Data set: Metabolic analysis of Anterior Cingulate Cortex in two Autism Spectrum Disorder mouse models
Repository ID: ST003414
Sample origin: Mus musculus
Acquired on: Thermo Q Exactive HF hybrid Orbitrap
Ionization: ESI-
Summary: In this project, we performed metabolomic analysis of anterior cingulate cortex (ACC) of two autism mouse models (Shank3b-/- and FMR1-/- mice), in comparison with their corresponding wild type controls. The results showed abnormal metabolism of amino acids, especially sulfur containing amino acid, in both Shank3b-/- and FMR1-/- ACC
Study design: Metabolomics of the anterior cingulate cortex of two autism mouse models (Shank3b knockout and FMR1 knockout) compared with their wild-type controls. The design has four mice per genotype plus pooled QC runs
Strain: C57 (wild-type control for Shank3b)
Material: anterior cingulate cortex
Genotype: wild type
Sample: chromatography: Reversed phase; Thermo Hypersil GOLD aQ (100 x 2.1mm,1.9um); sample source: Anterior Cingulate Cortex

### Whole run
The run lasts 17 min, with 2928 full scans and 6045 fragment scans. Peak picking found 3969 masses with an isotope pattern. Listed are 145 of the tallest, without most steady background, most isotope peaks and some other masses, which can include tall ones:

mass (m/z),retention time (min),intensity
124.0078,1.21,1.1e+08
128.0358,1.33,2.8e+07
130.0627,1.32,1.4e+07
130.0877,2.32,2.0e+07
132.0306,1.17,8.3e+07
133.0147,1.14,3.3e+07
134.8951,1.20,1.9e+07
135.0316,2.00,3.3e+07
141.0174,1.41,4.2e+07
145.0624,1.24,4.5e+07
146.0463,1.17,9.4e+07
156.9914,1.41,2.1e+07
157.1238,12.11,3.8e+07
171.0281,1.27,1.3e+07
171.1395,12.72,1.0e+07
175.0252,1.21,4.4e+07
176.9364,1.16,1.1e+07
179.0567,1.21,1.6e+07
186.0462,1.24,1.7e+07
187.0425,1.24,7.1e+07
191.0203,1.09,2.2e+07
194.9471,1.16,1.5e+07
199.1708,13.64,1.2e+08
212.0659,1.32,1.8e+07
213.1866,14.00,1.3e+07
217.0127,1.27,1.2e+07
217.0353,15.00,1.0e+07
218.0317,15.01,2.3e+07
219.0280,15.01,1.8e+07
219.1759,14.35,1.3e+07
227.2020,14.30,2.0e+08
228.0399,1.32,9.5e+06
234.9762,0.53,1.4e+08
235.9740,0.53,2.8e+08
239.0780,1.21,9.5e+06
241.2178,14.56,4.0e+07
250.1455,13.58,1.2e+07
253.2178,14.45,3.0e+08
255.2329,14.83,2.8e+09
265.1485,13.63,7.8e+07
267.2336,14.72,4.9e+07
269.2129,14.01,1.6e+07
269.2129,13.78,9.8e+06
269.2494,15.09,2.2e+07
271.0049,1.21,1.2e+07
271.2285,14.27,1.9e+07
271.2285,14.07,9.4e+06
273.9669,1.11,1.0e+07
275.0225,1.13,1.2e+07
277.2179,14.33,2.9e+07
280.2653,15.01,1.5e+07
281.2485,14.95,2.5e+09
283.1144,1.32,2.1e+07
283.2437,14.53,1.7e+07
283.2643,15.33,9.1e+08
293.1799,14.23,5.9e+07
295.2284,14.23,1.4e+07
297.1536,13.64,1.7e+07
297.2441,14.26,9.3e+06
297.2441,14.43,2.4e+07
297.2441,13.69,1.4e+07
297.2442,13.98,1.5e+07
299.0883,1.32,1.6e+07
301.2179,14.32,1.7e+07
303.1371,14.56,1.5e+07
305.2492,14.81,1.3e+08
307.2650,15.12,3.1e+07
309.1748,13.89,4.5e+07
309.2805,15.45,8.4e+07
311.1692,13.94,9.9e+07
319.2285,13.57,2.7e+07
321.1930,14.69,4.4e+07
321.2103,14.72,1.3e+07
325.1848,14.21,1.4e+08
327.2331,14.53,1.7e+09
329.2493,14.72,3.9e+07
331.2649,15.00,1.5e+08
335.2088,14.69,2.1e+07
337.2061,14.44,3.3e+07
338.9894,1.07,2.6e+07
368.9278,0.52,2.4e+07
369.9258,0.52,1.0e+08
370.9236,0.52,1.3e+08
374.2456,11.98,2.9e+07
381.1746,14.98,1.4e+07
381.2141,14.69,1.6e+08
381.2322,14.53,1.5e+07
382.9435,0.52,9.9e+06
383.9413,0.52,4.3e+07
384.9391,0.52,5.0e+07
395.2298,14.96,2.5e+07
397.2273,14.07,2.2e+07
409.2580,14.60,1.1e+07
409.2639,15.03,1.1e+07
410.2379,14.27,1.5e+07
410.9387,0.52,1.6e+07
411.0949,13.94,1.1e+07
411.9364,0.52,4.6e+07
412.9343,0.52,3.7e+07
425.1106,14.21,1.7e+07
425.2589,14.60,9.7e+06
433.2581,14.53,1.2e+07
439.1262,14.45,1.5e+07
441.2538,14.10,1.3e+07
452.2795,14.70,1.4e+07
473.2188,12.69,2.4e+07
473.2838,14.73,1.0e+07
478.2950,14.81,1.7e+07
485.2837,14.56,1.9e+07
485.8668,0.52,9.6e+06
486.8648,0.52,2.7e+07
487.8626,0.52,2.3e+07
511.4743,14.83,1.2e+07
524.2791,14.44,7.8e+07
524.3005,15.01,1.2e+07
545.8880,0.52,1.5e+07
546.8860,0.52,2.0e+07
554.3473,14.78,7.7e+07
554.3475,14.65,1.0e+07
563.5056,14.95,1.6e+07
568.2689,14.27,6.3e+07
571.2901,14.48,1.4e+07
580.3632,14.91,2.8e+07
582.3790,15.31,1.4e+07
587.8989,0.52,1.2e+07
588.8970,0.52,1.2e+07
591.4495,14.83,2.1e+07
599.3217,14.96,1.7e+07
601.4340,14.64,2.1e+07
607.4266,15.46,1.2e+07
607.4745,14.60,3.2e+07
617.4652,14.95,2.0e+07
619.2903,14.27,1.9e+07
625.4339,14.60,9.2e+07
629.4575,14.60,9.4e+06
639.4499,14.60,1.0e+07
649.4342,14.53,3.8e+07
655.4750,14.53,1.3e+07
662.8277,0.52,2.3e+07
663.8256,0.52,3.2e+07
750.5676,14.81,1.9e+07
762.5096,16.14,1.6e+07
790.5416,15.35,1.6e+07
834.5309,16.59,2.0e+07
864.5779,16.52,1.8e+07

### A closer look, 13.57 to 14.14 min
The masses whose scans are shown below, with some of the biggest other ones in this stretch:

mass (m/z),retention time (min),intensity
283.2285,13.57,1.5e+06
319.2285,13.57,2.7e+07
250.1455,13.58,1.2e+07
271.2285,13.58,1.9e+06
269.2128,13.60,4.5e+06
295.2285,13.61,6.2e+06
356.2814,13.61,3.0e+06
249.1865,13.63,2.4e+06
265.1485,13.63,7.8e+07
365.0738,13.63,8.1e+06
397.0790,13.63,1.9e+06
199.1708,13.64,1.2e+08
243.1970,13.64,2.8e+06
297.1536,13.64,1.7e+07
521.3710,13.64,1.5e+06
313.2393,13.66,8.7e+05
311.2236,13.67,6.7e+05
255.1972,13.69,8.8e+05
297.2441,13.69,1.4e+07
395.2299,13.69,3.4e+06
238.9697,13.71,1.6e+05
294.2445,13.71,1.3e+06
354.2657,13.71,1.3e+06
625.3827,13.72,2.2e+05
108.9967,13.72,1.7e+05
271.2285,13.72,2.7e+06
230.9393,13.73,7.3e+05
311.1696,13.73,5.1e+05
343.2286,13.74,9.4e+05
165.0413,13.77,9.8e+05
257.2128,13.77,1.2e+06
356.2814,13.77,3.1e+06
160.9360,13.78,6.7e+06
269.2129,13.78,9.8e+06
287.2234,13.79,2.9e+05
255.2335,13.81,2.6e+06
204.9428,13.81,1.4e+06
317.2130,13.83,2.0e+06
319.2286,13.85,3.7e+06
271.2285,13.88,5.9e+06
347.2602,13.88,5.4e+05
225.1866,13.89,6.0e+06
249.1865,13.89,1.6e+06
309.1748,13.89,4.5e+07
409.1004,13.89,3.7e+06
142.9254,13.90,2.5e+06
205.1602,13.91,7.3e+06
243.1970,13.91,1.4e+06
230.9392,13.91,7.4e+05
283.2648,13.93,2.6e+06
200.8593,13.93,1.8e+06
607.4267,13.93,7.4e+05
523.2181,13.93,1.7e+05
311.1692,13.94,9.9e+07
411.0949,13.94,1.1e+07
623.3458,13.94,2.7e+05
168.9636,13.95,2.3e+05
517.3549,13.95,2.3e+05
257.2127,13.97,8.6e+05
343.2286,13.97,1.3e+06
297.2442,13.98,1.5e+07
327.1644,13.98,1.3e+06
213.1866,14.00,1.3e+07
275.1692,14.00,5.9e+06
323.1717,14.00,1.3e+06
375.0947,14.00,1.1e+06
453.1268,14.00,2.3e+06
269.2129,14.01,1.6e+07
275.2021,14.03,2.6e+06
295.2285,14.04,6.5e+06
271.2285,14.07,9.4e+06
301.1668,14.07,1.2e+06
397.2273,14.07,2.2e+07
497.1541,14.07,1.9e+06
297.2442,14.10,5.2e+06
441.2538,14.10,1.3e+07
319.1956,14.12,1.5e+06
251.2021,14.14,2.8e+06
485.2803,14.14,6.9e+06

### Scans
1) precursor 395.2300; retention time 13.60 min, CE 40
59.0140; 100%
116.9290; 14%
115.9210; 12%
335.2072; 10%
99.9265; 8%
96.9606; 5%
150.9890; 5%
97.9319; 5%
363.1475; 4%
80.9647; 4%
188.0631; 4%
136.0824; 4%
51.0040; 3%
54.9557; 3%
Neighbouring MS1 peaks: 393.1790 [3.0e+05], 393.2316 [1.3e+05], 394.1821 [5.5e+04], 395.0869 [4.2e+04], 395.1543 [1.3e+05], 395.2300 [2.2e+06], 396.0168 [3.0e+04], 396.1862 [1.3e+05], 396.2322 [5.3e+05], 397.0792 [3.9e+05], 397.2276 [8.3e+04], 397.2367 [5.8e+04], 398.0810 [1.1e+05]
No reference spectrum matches. Tentative formulas, best first: C18H35O9-, score 0.25.

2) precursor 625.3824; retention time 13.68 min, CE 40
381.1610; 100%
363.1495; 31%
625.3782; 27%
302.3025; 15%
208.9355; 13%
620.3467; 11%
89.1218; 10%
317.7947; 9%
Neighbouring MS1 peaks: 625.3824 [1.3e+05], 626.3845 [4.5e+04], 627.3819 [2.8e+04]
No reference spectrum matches. Tentative formulas, best first: C34H59O6P2-, score 0.10.

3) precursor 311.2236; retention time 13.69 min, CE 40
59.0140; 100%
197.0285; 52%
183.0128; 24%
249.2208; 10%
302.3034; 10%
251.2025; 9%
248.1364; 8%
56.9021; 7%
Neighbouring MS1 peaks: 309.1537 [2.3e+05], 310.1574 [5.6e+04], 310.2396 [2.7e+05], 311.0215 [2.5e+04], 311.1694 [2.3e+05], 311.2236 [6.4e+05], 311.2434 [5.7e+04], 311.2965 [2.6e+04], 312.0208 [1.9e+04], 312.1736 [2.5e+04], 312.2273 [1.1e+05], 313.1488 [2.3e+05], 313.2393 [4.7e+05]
The ion is C18H31O4-.
Annotated peaks:
59.0140 = C2H3O2-
251.2025 = C16H27O2- loss of C2H4O2

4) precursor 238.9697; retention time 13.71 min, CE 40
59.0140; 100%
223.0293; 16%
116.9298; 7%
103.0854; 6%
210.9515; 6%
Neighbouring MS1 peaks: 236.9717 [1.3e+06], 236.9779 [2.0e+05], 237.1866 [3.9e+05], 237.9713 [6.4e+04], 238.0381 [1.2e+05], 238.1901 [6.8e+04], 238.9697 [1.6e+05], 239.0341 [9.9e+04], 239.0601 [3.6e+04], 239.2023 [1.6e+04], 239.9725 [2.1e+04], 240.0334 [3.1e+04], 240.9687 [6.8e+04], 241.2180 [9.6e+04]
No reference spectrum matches. Tentative formulas, best first: C6H7O6S2-, score 0.54. The first would be C6H8O6S2 as [M-H]-.

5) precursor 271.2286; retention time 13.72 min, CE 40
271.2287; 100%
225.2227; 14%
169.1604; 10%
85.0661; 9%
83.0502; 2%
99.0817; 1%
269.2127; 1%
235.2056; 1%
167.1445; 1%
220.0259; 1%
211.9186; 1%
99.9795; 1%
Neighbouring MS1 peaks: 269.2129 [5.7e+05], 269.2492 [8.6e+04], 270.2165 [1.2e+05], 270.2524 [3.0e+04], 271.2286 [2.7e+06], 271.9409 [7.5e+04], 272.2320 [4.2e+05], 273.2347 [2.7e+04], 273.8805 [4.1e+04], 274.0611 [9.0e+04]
The ion is C16H31O3-.
Annotated peaks:
83.0502 = C5H7O-
85.0661 = C5H9O-
99.0817 = C6H11O-
167.1445 = C11H19O-
169.1604 = C11H21O-
225.2227 = C15H29O- loss of CH2O2
271.2287 = precursor

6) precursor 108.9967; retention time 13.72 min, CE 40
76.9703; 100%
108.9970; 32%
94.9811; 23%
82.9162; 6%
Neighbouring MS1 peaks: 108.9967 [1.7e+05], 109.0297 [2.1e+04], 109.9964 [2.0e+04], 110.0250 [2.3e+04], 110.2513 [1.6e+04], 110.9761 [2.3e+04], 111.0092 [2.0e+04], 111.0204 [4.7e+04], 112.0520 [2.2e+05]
Likely formula C2H6O3S ([M-H]-, ion C2H5O3S-).
Annotated peaks:
76.9703 = CHO2S- loss of CH4O
94.9811 = CH3O3S- loss of CH2
108.9970 = precursor
Structure candidates for C2H6O3S [M-H]-, most likely first:
0.27 C=S(=O)(O)OC
0.05 Methyl methanesulfonate, COS(C)(=O)=O
0.03 Ethanesulfonic acid, CCS(=O)(=O)O
0.65 other

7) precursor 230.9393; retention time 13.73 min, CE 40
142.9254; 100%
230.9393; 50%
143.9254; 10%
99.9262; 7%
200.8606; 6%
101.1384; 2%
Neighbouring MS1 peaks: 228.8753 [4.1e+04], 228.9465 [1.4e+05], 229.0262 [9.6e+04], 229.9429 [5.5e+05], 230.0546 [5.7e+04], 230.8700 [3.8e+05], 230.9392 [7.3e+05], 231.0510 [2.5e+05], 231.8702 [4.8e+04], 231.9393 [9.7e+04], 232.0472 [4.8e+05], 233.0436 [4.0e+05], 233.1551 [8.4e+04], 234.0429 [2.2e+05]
Reads as inorganic or metal-containing ion.

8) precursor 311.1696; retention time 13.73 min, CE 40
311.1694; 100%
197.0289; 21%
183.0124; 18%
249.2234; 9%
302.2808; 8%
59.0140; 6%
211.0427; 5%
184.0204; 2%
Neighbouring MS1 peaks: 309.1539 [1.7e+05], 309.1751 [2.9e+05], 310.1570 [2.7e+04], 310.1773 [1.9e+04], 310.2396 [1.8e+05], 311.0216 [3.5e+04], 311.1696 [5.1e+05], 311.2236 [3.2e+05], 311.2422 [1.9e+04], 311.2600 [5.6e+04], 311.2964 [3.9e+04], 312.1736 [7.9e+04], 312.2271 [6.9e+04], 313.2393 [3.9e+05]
Likely formula C17H28O3S ([M-H]-, ion C17H27O3S-).
Annotated peaks:
59.0140 = C2H3O2-
183.0124 = C8H7O3S-
184.0204 = C8H8O3S-•
197.0289 = C9H9O3S-
311.1694 = precursor
Structure candidates for C17H28O3S [M-H]-, most likely first:
0.05 4-undecan-3-ylbenzenesulfonic acid, CCCCCCCCC(CC)c1ccc(S(=O)(=O)O)cc1
0.04 4-undecan-4-ylbenzenesulfonic acid, CCCCCCCC(CCC)c1ccc(S(=O)(=O)O)cc1 (in silico)
0.03 C11-LAS, CCCCCCC(CCCC)c1ccc(S(=O)(=O)O)cc1
0.88 other

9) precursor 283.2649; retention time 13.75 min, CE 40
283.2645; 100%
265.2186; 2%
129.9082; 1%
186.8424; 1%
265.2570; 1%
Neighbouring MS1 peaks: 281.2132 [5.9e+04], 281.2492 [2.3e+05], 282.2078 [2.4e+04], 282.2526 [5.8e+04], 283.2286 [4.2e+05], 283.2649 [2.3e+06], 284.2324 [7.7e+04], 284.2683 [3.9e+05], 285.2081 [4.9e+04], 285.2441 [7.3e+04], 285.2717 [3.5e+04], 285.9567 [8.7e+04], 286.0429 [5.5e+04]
The ion is C18H35O2-. May be an in-source fragment.

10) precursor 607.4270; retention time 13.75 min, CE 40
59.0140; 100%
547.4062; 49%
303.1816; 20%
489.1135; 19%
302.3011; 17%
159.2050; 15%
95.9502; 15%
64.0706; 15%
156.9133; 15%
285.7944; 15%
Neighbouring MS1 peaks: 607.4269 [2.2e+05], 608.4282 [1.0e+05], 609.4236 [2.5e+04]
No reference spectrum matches. Tentative formulas, best first: C32H65O6P2-, score 0.42. Neutral losses: C2H4O2 to 547.4062.

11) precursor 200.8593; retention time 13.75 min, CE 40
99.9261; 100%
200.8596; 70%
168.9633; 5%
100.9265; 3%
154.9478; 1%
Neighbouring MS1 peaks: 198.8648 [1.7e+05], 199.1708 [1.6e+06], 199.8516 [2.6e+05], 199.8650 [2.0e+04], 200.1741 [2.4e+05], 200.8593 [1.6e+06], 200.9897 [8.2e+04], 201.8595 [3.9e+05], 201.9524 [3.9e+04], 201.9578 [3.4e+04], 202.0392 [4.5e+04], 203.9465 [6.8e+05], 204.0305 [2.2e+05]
Reads as inorganic or metal-containing ion.

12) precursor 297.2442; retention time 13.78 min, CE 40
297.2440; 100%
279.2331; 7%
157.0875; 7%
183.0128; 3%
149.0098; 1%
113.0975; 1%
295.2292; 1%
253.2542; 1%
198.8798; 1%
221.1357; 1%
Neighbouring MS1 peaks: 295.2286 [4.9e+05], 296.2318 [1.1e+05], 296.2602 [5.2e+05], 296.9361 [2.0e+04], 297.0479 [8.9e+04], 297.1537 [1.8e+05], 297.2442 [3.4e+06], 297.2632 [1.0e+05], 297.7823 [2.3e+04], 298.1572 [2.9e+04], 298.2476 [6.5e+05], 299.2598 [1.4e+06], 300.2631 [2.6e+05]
The ion is C18H33O3-.
Annotated peaks:
113.0975 = C7H13O-
157.0875 = C8H13O3-
253.2542 = C17H33O- loss of CO2
279.2331 = C18H31O2- loss of H2O
297.2440 = precursor

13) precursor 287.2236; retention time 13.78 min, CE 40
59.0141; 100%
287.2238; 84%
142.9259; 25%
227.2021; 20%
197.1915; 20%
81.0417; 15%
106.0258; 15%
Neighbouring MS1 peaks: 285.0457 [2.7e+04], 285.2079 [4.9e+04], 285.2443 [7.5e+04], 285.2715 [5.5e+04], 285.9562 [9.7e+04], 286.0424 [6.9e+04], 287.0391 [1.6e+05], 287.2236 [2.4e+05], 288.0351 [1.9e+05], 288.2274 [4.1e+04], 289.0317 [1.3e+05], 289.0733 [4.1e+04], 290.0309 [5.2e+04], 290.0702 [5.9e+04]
The ion is C16H31O4-.
Annotated peaks:
59.0141 = C2H3O2-
197.1915 = C13H25O- loss of C3H6O3
227.2021 = C14H27O2- loss of C2H4O2
287.2238 = precursor

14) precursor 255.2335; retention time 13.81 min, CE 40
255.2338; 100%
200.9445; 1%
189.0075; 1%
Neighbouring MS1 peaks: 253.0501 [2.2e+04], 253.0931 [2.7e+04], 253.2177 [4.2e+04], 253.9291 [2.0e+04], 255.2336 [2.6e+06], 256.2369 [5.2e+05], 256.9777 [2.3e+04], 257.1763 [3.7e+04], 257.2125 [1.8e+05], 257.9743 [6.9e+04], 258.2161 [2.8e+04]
The ion is C16H31O2-. This scan alone may not settle the call.

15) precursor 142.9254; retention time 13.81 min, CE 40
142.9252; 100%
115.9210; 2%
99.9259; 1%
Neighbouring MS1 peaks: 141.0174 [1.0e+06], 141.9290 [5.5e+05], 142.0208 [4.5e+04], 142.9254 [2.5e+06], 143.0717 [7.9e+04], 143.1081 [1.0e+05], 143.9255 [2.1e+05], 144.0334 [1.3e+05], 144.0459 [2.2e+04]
Tentative composition C3BrN2-.

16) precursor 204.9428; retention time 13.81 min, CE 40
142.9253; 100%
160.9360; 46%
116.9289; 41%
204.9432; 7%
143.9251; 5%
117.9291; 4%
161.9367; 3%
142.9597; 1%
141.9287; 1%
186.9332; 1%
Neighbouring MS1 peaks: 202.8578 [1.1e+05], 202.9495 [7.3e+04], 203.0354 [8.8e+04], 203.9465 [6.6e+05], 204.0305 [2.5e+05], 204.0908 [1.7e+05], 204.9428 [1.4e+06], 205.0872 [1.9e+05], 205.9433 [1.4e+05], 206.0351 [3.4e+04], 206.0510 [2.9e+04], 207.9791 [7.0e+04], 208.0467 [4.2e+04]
Reads as inorganic or metal-containing ion.

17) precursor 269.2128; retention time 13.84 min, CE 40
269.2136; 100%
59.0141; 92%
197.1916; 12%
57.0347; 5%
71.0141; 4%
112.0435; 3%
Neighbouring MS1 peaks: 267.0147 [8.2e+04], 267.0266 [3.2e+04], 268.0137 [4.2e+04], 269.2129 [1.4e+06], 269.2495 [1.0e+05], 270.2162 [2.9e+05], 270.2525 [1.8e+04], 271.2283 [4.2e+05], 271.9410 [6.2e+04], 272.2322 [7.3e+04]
The ion is C16H29O3-.
Annotated peaks:
57.0347 = C3H5O-
59.0141 = C2H3O2-
71.0141 = C3H3O2-
197.1916 = C13H25O- loss of C3H4O2
269.2136 = precursor

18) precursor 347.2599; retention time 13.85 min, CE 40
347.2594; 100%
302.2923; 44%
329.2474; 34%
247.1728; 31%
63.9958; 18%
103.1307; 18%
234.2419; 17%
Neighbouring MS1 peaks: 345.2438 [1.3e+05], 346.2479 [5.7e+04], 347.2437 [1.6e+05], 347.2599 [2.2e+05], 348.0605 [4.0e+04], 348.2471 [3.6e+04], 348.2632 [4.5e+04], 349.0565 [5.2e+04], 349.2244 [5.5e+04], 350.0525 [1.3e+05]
Likely formula C22H36O3 ([M-H]-, ion C22H35O3-).

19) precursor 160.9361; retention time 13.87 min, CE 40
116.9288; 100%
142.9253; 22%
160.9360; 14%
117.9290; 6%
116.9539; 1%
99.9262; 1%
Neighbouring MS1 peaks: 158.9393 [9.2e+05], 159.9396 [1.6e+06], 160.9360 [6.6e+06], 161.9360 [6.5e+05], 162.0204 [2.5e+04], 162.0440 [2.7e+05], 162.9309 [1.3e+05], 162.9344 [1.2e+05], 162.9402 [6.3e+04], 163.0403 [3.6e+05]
Reads as inorganic or metal-containing ion.

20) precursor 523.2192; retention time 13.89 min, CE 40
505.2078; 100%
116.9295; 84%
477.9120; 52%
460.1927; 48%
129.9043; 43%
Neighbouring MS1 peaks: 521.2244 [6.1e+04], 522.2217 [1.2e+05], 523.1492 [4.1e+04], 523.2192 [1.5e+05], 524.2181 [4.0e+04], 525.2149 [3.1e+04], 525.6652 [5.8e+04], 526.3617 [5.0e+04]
Tentative composition C26H35O11-. Some main peaks are unassigned, so the spectrum may be mixed.

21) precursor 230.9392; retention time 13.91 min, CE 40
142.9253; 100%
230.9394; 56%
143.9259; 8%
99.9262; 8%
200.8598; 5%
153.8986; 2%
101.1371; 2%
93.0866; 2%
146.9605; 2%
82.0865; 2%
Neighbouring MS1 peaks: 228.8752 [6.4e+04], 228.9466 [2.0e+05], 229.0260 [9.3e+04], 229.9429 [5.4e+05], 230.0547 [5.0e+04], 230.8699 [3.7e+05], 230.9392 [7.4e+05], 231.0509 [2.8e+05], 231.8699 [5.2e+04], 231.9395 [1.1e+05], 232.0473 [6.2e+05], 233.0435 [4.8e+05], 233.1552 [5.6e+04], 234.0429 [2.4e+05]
Reads as inorganic or metal-containing ion.

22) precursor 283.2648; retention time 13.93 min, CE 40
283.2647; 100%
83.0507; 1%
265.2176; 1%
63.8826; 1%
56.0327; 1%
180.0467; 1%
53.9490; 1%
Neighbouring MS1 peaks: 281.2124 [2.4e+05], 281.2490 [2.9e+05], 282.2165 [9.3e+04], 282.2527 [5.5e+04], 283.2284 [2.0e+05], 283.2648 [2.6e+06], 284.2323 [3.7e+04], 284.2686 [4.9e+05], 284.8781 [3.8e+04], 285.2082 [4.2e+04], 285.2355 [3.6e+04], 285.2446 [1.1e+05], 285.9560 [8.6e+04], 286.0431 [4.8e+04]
The ion is C18H35O2-. May be an in-source fragment.

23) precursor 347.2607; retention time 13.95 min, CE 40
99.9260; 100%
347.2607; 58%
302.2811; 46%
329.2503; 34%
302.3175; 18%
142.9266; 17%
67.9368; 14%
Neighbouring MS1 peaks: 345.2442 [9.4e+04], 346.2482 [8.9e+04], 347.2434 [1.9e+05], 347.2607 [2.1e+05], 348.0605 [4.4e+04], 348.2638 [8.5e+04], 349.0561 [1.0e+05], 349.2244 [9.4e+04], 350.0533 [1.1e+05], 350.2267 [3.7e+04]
The ion is C22H35O3-. This scan alone may not settle the call. Some main peaks are unassigned, so the spectrum may be mixed.

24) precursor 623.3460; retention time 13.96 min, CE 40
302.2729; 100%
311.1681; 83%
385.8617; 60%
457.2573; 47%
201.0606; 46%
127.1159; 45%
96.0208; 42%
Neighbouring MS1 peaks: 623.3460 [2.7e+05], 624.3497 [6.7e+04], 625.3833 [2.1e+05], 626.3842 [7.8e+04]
The ion is C34H55O6S2-. This ion alone may not settle the call.

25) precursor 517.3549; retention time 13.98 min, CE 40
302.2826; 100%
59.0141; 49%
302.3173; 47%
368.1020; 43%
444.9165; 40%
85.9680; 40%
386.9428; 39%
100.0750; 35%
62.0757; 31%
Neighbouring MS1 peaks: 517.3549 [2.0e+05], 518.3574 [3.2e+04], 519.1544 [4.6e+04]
Tentative composition C31H49O6-. This scan alone may not settle the call.

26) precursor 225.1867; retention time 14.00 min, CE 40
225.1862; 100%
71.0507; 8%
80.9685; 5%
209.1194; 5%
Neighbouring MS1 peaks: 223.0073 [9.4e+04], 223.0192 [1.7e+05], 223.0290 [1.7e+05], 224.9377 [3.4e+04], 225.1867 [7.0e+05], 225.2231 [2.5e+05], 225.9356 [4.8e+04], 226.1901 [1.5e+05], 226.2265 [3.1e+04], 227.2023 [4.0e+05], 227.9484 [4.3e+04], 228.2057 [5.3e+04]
The ion is C14H25O2-.

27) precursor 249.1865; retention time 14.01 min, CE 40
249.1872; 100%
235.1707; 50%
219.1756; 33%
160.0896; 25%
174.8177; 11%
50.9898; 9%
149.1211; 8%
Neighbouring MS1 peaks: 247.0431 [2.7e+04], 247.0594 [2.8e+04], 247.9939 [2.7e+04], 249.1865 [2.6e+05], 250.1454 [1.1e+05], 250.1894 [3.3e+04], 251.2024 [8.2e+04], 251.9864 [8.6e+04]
Likely formula C16H26O2 ([M-H]-, ion C16H25O2-).
Annotated peaks:
160.0896 = C11H12O-•
219.1756 = C15H23O- loss of CH2O
235.1707 = C15H23O2- loss of CH2
249.1872 = precursor
Structure candidates for C16H26O2 [M-H]-, most likely first:
0.24 2,6-ditert-butyl-4-(methoxymethyl)phenol, COCc1cc(C(C)(C)C)c(O)c(C(C)(C)C)c1
0.06 4-(methoxymethyl)-2,6-bis(2-methylpropyl)phenol, COCc1cc(CC(C)C)c(O)c(CC(C)C)c1
0.06 Cc1cc(C(C)(C)CC(C)(C)C)cc(CO)c1O
0.04 2,6-di(butan-2-yl)-4-(methoxymethyl)phenol, CCC(C)c1cc(COC)cc(C(C)CC)c1O
0.60 other

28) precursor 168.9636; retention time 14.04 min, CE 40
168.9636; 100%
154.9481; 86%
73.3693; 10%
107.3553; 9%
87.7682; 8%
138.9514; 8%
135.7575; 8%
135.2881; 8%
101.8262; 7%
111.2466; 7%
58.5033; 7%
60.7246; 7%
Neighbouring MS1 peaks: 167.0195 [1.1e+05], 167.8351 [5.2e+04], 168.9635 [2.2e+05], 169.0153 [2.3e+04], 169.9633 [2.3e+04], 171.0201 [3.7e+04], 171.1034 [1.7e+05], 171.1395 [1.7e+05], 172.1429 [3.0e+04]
Reads as inorganic or metal-containing ion. This scan alone may not settle the call.

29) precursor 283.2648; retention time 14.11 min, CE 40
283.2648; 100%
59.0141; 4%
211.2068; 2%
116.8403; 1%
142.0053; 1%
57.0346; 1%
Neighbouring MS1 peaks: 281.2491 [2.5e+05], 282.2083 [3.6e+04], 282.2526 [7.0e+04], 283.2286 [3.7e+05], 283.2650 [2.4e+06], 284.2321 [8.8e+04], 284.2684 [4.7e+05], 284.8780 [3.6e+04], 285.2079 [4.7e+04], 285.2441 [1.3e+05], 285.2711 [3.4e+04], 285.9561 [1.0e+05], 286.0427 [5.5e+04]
The ion is C18H35O2-. May be an in-source fragment.
Annotated peaks:
57.0346 = C3H5O-
59.0141 = C2H3O2-
211.2068 = C14H27O- loss of C4H8O
283.2648 = precursor

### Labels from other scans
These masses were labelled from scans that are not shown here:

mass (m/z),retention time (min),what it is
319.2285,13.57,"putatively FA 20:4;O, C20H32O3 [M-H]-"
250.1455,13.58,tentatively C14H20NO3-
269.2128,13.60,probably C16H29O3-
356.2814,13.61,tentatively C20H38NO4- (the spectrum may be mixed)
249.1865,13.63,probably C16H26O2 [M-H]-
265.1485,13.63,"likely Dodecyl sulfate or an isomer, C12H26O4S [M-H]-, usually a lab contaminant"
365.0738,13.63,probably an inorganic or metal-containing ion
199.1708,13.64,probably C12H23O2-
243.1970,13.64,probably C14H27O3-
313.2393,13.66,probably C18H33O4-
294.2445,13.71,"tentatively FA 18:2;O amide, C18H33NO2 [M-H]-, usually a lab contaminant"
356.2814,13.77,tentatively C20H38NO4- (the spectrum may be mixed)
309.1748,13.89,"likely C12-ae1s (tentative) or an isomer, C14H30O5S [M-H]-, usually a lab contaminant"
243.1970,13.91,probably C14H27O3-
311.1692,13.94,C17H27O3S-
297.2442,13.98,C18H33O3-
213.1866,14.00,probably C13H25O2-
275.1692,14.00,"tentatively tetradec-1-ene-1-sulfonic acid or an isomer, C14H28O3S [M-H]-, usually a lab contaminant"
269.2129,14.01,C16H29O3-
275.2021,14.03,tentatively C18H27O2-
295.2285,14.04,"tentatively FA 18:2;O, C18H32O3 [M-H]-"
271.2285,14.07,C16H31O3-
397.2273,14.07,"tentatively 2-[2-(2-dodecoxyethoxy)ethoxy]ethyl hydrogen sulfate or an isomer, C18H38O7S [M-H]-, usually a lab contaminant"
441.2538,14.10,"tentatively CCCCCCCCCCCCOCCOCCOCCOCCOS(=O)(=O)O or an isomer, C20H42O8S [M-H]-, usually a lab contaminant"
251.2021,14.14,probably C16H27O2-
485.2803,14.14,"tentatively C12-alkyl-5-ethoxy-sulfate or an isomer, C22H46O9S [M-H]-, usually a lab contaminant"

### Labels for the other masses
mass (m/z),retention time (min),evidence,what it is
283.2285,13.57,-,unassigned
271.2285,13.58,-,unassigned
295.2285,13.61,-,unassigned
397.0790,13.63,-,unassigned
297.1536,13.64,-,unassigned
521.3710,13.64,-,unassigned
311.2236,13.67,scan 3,C18H31O4-
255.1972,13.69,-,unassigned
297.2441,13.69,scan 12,C18H33O3-
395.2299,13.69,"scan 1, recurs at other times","unassigned (perhaps background, or a peak's tail)"
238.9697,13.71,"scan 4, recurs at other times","unassigned (perhaps background, or a peak's tail)"
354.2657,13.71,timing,"probably [M+CH3COO]- of the molecule that gives 294.2445 (tentatively FA 18:2;O amide), usually a lab contaminant"
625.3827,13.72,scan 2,unassigned
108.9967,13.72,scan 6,probably C2H6O3S [M-H]-
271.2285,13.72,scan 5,C16H31O3-
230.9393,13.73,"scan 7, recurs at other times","probably an inorganic or metal-containing ion (perhaps background, or a peak's tail)"
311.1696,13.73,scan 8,probably C17H28O3S [M-H]-
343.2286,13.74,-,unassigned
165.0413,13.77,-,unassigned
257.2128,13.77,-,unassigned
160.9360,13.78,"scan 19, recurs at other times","probably an inorganic or metal-containing ion (perhaps background, or a peak's tail)"
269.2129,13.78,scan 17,C16H29O3-
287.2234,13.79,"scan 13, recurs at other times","C16H31O4- (perhaps background, or a peak's tail)"
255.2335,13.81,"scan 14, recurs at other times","probably C16H31O2- (perhaps background, or a peak's tail)"
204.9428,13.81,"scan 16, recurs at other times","probably an inorganic or metal-containing ion (perhaps background, or a peak's tail)"
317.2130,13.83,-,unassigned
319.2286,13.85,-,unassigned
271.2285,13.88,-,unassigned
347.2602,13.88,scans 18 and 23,probably C22H36O3 [M-H]-
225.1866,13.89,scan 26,probably C14H25O2-
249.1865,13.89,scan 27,probably C16H26O2 [M-H]-
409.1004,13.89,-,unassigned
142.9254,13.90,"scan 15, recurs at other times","tentatively C3BrN2- (perhaps background, or a peak's tail)"
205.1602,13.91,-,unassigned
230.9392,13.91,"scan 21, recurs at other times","probably an inorganic or metal-containing ion (perhaps background, or a peak's tail)"
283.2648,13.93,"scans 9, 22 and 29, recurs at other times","probably C18H35O2- (perhaps background, or a peak's tail)"
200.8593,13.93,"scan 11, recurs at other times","probably an inorganic or metal-containing ion (perhaps background, or a peak's tail)"
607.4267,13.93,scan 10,unassigned
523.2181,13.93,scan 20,tentatively C26H35O11- (the spectrum may be mixed)
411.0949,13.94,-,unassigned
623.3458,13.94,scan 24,probably C34H55O6S2-
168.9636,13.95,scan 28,probably an inorganic or metal-containing ion
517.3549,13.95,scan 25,tentatively C31H49O6-
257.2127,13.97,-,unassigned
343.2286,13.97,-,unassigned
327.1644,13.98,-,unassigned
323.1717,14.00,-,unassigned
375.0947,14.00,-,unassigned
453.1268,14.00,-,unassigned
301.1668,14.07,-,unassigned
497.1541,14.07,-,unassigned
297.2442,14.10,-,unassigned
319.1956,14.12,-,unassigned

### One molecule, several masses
- At 13.71 min, 2 masses probably come from one molecule, tentatively FA 18:2;O amide (C18H33NO2), usually a lab contaminant: 294.2445 [M-H]- and 354.2657 [M+CH3COO]-.